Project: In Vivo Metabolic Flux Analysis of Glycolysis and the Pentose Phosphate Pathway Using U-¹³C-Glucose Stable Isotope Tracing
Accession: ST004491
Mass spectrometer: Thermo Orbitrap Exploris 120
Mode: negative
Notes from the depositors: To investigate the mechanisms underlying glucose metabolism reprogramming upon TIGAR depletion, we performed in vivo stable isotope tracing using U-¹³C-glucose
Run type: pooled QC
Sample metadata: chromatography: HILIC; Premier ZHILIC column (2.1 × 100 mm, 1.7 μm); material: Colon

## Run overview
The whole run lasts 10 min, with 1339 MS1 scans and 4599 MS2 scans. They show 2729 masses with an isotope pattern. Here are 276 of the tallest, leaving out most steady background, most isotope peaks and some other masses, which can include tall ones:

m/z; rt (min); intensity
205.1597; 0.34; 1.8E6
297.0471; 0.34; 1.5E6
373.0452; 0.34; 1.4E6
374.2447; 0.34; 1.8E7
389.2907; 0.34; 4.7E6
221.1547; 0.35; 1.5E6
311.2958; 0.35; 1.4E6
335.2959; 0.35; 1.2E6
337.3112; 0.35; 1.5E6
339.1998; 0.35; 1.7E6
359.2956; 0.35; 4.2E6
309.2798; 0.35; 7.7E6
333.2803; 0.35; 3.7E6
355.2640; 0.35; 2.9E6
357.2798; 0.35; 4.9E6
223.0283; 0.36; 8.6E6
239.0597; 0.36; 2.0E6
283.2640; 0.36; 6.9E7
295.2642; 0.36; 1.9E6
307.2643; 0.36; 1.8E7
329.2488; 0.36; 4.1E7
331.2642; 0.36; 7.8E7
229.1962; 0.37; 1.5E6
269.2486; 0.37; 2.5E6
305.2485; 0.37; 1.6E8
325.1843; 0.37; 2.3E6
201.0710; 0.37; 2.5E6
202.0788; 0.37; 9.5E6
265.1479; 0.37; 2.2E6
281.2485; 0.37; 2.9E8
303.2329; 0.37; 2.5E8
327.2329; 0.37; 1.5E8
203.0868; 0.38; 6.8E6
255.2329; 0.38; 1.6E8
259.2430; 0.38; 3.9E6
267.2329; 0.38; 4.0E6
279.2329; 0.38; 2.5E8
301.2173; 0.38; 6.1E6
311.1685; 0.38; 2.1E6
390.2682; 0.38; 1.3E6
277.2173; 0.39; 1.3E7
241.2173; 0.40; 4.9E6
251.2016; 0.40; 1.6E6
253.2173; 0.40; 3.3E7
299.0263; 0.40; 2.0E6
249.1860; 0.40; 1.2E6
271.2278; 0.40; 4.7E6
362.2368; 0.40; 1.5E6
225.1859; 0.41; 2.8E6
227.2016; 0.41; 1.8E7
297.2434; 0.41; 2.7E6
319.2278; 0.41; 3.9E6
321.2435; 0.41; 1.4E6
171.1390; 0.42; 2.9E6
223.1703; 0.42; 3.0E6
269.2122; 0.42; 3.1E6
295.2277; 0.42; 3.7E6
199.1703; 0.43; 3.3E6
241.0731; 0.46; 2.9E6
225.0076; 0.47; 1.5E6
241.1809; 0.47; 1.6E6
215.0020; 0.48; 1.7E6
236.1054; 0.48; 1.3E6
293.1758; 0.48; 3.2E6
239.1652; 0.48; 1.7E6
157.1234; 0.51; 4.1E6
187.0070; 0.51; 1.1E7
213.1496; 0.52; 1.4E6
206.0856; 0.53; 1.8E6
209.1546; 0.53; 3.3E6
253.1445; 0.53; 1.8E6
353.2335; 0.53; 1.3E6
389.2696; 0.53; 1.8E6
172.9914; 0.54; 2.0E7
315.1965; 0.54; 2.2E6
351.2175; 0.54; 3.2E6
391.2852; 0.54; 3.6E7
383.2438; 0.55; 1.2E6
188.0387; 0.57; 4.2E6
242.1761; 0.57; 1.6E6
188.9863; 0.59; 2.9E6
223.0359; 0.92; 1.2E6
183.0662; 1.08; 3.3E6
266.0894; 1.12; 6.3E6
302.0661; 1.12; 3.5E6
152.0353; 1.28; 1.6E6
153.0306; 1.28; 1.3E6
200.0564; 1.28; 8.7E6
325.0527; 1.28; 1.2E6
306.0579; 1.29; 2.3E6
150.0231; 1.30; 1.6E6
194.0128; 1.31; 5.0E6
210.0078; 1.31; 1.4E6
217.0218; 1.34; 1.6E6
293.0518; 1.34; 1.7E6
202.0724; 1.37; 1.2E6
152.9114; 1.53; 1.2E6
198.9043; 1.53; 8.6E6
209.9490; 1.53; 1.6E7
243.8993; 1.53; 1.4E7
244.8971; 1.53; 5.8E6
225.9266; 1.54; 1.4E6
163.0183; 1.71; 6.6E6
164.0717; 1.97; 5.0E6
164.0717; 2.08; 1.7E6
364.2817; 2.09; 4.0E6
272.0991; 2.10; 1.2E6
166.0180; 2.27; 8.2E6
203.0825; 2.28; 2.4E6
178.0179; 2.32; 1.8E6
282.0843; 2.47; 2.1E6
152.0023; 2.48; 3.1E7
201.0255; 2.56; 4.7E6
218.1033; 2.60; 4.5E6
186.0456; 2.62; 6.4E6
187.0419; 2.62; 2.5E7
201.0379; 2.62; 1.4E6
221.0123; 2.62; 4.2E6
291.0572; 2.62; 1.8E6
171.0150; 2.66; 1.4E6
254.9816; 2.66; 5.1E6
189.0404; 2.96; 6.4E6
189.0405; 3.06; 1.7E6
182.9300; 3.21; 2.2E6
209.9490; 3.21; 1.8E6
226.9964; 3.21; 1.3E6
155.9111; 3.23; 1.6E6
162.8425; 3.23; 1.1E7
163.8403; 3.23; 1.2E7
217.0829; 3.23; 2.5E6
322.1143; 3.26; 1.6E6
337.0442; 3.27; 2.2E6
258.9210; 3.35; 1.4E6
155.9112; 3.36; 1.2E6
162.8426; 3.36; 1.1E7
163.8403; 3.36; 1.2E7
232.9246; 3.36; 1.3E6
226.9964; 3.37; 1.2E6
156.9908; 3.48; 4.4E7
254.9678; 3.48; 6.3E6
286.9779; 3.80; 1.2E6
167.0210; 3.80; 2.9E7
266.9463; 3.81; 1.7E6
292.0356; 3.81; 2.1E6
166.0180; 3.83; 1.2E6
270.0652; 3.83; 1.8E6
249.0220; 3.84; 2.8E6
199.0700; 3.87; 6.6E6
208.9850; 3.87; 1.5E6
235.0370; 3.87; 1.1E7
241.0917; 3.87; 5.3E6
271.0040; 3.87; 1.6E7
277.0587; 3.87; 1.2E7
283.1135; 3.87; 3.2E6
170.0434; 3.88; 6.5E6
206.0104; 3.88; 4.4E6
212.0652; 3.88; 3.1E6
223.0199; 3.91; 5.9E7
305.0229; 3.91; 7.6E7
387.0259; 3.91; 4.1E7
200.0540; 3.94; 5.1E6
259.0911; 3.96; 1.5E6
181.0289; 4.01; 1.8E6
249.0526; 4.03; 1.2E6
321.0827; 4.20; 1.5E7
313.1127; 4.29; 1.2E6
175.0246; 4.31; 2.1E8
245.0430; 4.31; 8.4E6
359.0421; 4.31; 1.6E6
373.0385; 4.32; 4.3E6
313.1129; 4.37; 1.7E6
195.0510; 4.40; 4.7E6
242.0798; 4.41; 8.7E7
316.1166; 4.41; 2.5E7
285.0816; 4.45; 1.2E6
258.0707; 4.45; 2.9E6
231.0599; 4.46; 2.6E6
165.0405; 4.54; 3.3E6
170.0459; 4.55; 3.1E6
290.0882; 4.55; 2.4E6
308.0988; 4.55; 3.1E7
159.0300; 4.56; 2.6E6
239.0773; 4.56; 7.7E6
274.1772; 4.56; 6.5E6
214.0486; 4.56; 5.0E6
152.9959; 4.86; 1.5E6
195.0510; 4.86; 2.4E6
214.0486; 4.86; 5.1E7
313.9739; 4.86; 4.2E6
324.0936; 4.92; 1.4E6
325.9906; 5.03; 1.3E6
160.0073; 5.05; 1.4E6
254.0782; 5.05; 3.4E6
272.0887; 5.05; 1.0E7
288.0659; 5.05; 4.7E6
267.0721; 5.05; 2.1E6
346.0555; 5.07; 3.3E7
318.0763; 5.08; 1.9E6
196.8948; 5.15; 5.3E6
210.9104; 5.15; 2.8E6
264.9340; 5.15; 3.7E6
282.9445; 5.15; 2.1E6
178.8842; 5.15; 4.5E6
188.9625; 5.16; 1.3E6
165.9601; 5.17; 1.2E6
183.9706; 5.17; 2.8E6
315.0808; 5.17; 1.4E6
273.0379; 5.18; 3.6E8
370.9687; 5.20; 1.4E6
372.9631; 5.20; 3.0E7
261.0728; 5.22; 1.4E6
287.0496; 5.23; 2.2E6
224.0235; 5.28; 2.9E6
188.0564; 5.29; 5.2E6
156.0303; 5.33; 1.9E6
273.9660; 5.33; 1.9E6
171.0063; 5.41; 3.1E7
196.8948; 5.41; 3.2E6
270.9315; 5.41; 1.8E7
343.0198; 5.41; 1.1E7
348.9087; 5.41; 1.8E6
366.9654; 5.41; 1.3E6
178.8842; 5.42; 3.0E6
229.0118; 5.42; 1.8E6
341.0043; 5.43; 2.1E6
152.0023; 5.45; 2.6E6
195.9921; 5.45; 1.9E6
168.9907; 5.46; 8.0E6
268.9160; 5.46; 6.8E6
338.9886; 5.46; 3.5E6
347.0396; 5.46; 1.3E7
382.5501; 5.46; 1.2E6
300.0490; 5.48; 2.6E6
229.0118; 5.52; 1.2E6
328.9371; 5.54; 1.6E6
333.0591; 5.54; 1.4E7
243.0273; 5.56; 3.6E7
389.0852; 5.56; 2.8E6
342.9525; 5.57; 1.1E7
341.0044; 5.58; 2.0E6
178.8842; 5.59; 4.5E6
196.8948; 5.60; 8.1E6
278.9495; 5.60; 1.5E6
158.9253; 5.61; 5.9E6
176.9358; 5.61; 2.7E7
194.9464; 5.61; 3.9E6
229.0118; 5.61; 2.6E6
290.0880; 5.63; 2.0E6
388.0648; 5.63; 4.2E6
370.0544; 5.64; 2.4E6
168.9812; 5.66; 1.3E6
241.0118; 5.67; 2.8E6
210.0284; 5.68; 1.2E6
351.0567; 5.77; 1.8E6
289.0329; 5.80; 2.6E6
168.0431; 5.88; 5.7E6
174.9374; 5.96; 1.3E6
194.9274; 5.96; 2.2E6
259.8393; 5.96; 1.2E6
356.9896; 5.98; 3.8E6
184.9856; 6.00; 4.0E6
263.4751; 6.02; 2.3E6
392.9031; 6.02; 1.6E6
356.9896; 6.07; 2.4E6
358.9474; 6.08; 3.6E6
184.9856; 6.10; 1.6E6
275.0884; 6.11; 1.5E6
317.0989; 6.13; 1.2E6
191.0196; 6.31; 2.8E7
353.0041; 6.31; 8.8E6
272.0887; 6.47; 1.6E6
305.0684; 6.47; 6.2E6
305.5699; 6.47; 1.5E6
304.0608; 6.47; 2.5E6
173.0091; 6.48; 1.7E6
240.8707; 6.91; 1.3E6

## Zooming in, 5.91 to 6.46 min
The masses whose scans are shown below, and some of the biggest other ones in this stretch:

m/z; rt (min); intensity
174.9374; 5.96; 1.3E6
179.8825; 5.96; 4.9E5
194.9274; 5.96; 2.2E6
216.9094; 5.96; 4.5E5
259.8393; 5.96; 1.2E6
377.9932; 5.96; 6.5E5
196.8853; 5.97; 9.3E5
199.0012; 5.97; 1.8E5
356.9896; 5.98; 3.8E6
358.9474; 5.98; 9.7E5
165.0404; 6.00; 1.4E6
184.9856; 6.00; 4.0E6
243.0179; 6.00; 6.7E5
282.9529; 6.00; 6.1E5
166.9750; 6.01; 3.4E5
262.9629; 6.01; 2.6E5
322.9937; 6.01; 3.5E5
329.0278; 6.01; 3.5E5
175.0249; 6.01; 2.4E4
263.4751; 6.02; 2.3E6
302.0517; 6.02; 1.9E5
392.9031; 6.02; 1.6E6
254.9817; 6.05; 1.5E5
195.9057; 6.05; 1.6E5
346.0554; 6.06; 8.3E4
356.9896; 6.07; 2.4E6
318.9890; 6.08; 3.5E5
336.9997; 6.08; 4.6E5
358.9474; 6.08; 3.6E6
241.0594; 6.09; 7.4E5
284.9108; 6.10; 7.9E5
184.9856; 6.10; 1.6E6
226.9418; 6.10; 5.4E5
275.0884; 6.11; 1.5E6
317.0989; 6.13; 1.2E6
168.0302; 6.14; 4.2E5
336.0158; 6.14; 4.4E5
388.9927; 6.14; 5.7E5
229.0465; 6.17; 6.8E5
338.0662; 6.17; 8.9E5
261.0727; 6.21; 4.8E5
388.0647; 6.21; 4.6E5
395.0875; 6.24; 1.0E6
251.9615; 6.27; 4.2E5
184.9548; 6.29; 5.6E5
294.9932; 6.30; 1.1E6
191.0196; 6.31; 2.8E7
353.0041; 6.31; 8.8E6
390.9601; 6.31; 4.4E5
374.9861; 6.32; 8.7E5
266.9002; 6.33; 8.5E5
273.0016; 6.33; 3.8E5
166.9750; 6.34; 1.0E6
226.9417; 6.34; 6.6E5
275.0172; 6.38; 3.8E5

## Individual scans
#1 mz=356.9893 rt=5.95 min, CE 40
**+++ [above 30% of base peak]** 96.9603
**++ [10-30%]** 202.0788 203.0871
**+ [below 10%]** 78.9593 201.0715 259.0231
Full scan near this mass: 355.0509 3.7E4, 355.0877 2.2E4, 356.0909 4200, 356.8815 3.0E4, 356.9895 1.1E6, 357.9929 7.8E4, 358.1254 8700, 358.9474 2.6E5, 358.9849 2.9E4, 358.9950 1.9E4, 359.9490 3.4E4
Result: The ion is C8H11N2O10P2-. This ion alone may not settle the call.

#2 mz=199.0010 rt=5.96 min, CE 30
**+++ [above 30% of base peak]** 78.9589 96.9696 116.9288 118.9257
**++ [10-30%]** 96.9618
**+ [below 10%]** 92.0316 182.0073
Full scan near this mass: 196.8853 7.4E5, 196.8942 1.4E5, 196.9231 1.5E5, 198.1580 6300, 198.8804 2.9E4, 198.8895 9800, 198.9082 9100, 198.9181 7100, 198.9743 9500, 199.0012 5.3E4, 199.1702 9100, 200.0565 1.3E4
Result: The ion is C4H8O7P-. The spectrum may be mixed.

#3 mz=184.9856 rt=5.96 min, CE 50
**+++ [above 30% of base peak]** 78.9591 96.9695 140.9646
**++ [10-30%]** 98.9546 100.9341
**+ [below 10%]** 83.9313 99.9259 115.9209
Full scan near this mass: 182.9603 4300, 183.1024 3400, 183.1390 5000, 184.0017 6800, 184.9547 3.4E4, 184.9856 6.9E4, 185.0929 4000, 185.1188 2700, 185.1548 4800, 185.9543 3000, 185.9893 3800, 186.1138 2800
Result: C3H6O7P-; most likely C3H7O7P as [M-H]-. No structure assigned.
Annotated peaks: 78.9591 O3P- | 96.9695 H2O4P- (C3H4O3 lost)

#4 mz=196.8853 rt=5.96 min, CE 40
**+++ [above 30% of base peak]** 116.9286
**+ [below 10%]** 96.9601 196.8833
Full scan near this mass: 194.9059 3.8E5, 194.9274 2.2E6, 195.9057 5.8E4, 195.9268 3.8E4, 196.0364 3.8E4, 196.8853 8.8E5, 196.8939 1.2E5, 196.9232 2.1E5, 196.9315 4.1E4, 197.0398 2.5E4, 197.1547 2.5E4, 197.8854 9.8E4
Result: Likely inorganic or metal-containing ion.

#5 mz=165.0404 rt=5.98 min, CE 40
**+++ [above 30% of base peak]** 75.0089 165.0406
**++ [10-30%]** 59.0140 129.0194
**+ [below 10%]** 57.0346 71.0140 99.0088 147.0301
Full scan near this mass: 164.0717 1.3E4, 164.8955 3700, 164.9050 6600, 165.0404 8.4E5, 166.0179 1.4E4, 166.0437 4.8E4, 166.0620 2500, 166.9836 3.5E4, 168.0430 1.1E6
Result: Likely Xylonic acid, O=C(O)C(O)C(O)C(O)CO (C5H10O6, [M-H]-). Likely class: Organooxygen compounds.
Annotated peaks: 57.0346 C3H5O- | 59.0140 C2H3O2- acetate or sugar cross-ring ion | 71.0140 C3H3O2- (C2H6O4 lost) | 75.0089 C2H3O3- (C3H6O3 lost) | 99.0088 C4H3O3- | 129.0194 C5H5O4- (2 H2O lost) | 147.0301 C5H7O5- (H2O lost) | 165.0406 C5H9O6- precursor
Candidates for C5H10O6 [M-H]-, with the chance of each: Xylonic acid, O=C(O)C(O)C(O)C(O)CO: 0.78 | other: 0.22

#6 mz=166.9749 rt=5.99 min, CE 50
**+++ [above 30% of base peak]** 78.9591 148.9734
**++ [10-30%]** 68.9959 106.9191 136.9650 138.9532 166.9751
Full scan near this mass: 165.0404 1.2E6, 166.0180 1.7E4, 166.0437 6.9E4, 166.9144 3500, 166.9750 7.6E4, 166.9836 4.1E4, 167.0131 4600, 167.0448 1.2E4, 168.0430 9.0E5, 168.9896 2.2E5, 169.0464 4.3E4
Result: C3H4O6P-; most likely C3H5O6P as [M-H]-. No structure assigned.
Annotated peaks: 78.9591 O3P- (C3H4O3 lost) | 136.9650 C2H2O5P- (CH2O lost) | 166.9751 C3H4O6P- precursor
Candidates for C3H5O6P [M-H]-, with the chance of each: Phosphoenolpyruvate, C=C(OP(=O)(O)O)C(=O)O: 0.23 | phosphono 2-oxopropanoate, CC(=O)C(=O)OP(=O)(O)O: 0.05 | phosphono prop-2-eneperoxoate, C=CC(=O)OOP(=O)(O)O: 0.04 | other: 0.68

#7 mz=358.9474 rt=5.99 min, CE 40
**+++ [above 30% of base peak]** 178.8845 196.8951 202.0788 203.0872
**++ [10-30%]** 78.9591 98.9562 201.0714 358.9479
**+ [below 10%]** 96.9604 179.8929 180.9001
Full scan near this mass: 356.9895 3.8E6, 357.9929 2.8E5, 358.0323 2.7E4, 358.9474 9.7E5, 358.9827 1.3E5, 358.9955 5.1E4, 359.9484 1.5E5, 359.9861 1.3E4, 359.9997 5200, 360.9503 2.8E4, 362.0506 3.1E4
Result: Likely inorganic or metal-containing ion.

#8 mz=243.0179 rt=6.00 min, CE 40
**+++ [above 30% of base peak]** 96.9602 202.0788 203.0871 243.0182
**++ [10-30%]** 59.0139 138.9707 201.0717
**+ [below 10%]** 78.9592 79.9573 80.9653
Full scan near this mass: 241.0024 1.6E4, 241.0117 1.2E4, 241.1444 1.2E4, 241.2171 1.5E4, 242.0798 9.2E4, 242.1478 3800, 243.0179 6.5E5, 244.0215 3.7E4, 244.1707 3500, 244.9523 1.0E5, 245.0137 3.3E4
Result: C6H11O8S-; most likely C6H12O8S as [M-H]-. No structure assigned.

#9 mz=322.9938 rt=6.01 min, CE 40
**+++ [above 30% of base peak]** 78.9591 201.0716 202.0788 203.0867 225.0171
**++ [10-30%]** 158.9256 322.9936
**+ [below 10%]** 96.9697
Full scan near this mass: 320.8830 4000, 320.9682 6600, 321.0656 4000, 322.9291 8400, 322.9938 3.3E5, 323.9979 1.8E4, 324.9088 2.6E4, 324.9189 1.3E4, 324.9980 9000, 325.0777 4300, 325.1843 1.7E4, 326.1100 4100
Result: C6H13O11P2-; most likely C6H14O11P2 as [M-H]-. No structure assigned. Much of the strong signal is not assigned to this ion.

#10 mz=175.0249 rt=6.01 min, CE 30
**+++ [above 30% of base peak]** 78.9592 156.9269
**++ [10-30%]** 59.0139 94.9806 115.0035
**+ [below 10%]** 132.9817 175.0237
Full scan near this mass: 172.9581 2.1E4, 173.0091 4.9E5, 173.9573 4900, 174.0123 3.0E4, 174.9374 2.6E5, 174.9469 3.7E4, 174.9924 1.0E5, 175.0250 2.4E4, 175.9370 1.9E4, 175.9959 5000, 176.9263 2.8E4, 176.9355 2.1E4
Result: The ion is C6H7O6-. This scan alone may not settle the call. Much of the strong signal is not assigned to this ion. The spectrum may be mixed.

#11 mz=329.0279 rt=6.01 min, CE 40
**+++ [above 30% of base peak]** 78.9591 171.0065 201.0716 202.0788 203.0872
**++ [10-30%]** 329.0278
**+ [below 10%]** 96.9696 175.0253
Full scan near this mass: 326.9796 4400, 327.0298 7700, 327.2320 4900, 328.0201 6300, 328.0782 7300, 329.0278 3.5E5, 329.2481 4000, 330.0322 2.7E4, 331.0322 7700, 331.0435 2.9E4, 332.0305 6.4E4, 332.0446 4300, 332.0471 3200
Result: C9H14O11P-; most likely C9H15O11P as [M-H]-. No structure assigned. Much of the strong signal is not assigned to this ion.

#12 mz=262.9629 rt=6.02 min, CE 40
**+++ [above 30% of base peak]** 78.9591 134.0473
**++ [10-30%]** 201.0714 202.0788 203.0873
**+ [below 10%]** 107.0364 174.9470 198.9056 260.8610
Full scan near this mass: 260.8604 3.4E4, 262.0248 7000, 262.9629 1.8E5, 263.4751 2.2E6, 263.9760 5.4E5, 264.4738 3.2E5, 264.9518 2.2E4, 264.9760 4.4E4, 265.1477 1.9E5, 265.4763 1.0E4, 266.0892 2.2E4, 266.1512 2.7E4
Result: No confident match or formula. The spectrum may be mixed.

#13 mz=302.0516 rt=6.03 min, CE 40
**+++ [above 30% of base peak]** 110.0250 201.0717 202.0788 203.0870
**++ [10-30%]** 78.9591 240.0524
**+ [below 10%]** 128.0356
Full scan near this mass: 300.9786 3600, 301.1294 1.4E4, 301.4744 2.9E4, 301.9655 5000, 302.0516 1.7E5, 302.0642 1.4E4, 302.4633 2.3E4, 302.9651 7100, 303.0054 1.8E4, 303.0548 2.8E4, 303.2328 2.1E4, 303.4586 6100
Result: Low-mass fragments fit 128.0356 C5H6NO3-, 110.0250 C5H4NO2-.

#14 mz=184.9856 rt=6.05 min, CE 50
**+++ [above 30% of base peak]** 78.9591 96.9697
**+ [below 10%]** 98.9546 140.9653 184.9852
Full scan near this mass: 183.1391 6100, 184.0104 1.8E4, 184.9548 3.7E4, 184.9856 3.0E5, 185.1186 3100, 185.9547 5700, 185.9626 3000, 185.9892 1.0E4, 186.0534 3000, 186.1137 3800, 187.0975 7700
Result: The ion is C3H6O7P-.
Annotated peaks: 78.9591 O3P- | 96.9697 H2O4P- (C3H4O3 lost) | 184.9852 C3H6O7P- precursor

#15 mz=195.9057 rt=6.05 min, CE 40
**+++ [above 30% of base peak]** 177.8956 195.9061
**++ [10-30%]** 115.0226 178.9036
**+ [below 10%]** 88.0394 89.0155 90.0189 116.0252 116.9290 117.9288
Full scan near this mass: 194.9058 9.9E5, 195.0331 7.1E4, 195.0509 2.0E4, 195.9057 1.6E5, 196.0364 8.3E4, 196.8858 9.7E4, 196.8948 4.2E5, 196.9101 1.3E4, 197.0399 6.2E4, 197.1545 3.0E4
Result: Likely inorganic or metal-containing ion.

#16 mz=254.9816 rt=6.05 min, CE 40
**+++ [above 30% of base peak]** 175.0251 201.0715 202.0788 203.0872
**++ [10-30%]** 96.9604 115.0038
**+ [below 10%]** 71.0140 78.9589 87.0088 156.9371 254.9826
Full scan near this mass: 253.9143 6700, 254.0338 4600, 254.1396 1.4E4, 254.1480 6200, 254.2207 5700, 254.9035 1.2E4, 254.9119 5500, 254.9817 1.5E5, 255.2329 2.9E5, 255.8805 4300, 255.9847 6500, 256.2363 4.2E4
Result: Best ion formula, uncertain: C6H7O9S-. The call may need more than this one scan. Much of the strong signal is not assigned to this ion. The spectrum may be mixed.

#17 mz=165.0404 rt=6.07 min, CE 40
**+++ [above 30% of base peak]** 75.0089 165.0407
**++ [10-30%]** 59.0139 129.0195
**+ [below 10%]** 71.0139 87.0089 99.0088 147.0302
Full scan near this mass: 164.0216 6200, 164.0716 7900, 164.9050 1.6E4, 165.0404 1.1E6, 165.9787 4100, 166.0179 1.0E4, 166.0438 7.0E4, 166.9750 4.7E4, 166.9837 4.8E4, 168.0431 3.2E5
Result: Likely Xylonic acid, O=C(O)C(O)C(O)C(O)CO (C5H10O6, [M-H]-). Likely class: Organooxygen compounds.
Annotated peaks: 59.0139 C2H3O2- acetate or sugar cross-ring ion | 71.0139 C3H3O2- (C2H6O4 lost) | 75.0089 C2H3O3- (C3H6O3 lost) | 87.0089 C3H3O3- (C2H6O3 lost) | 99.0088 C4H3O3- | 129.0195 C5H5O4- (2 H2O lost) | 147.0302 C5H7O5- (H2O lost) | 165.0407 C5H9O6- precursor
Candidates for C5H10O6 [M-H]-, with the chance of each: Xylonic acid, O=C(O)C(O)C(O)C(O)CO: 0.78 | other: 0.22

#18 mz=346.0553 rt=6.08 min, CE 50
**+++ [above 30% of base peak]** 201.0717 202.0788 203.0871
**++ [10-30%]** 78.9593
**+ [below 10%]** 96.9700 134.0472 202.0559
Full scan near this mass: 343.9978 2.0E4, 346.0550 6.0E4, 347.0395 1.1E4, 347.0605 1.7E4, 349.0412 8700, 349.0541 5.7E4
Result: Best ion formula, uncertain: C10H13N5O7P-. Much of the strong signal is not assigned to this ion.

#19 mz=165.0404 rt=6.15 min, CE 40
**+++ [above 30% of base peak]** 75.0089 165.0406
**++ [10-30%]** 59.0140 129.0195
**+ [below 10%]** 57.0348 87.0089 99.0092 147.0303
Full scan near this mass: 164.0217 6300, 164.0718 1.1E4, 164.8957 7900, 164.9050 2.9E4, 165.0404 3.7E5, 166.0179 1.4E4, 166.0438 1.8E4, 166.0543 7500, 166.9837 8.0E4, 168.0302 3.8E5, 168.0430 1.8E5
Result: Likely Xylonic acid, O=C(O)C(O)C(O)C(O)CO (C5H10O6, [M-H]-).
Annotated peaks: 57.0348 C3H5O- | 59.0140 C2H3O2- acetate or sugar cross-ring ion | 75.0089 C2H3O3- (C3H6O3 lost) | 87.0089 C3H3O3- (C2H6O3 lost) | 99.0092 C4H3O3- | 129.0195 C5H5O4- (2 H2O lost) | 147.0303 C5H7O5- (H2O lost) | 165.0406 C5H9O6- precursor
Candidates for C5H10O6 [M-H]-, with the chance of each: Xylonic acid, O=C(O)C(O)C(O)C(O)CO: 0.77 | other: 0.23

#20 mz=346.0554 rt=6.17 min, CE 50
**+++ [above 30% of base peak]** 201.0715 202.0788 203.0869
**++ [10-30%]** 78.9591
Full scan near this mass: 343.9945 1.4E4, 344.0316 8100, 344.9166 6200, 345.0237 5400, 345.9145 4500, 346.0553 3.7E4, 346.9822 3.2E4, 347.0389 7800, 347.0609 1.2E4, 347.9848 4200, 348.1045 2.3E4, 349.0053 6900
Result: Tentative formulas, best first: C17H11ClF2N3O- 0.33.

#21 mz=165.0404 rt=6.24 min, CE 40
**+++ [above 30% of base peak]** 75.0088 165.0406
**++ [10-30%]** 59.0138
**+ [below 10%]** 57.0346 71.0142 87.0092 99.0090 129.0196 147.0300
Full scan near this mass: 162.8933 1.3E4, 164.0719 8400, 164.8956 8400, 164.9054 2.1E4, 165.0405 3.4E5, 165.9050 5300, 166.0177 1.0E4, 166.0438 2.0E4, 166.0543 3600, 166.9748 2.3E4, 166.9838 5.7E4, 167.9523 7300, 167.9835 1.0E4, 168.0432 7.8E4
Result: Likely Xylonic acid, O=C(O)C(O)C(O)C(O)CO (C5H10O6, [M-H]-).
Annotated peaks: 57.0346 C3H5O- | 59.0138 C2H3O2- acetate or sugar cross-ring ion | 71.0142 C3H3O2- (C2H6O4 lost) | 75.0088 C2H3O3- (C3H6O3 lost) | 87.0092 C3H3O3- (C2H6O3 lost) | 99.0090 C4H3O3- | 129.0196 C5H5O4- (2 H2O lost) | 147.0300 C5H7O5- (H2O lost) | 165.0406 C5H9O6- precursor
Candidates for C5H10O6 [M-H]-, with the chance of each: Xylonic acid, O=C(O)C(O)C(O)C(O)CO: 0.78 | other: 0.22

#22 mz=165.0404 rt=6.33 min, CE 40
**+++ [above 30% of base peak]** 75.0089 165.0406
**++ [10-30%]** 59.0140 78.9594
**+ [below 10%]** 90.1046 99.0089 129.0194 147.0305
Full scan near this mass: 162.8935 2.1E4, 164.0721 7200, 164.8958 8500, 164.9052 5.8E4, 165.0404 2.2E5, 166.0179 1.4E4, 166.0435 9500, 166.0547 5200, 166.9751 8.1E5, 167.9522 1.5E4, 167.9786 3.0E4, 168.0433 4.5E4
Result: Likely Xylonic acid, O=C(O)C(O)C(O)C(O)CO (C5H10O6, [M-H]-). Likely class: Organooxygen compounds.
Annotated peaks: 59.0140 C2H3O2- acetate or sugar cross-ring ion | 75.0089 C2H3O3- (C3H6O3 lost) | 99.0089 C4H3O3- | 129.0194 C5H5O4- (2 H2O lost) | 147.0305 C5H7O5- (H2O lost) | 165.0406 C5H9O6- precursor
Candidates for C5H10O6 [M-H]-, with the chance of each: Xylonic acid, O=C(O)C(O)C(O)C(O)CO: 0.75 | other: 0.25

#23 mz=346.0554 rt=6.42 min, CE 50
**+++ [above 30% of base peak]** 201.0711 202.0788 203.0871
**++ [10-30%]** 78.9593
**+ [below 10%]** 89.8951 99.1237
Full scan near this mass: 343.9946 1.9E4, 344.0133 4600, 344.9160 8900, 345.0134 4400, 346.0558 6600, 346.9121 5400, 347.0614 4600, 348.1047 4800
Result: No confident match or formula.

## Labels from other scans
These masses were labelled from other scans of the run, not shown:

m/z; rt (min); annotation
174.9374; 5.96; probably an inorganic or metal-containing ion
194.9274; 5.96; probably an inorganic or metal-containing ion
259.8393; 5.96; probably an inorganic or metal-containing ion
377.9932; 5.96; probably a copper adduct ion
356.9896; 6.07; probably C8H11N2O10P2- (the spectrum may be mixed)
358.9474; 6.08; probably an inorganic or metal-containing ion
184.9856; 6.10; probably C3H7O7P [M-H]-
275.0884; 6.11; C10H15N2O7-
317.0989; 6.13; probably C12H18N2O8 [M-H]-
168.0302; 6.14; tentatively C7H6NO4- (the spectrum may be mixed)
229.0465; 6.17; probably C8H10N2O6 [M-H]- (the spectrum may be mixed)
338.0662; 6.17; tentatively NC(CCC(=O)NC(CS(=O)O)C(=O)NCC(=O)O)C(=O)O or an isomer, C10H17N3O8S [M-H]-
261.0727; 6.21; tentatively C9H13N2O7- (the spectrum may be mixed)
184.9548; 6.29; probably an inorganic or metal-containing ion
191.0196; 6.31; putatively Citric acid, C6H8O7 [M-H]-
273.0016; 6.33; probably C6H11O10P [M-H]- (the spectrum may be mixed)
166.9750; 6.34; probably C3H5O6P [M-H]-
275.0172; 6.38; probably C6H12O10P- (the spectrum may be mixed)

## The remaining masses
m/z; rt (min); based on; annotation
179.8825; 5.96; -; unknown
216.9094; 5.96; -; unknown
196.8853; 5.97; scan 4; probably an inorganic or metal-containing ion
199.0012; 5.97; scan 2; probably C4H8O7P- (the spectrum may be mixed)
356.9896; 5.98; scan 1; probably C8H11N2O10P2-
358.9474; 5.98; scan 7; probably an inorganic or metal-containing ion
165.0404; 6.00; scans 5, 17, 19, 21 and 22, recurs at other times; likely Xylonic acid, C5H10O6 [M-H]- (perhaps background, or a peak's tail)
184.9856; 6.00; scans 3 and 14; probably C3H7O7P [M-H]-
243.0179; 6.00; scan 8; probably C6H12O8S [M-H]-
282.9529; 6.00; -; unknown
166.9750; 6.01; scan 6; probably C3H5O6P [M-H]-
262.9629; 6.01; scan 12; unknown
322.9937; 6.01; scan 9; probably C6H14O11P2 [M-H]- (the spectrum may be mixed)
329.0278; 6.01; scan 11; probably C9H15O11P [M-H]- (the spectrum may be mixed)
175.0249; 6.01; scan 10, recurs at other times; probably C6H7O6- (the spectrum may be mixed) (perhaps background, or a peak's tail)
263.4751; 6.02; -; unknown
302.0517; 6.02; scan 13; unknown
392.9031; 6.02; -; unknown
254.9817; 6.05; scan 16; tentatively C6H7O9S- (the spectrum may be mixed)
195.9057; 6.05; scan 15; probably an inorganic or metal-containing ion
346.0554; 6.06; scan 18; tentatively C10H13N5O7P- (the spectrum may be mixed)
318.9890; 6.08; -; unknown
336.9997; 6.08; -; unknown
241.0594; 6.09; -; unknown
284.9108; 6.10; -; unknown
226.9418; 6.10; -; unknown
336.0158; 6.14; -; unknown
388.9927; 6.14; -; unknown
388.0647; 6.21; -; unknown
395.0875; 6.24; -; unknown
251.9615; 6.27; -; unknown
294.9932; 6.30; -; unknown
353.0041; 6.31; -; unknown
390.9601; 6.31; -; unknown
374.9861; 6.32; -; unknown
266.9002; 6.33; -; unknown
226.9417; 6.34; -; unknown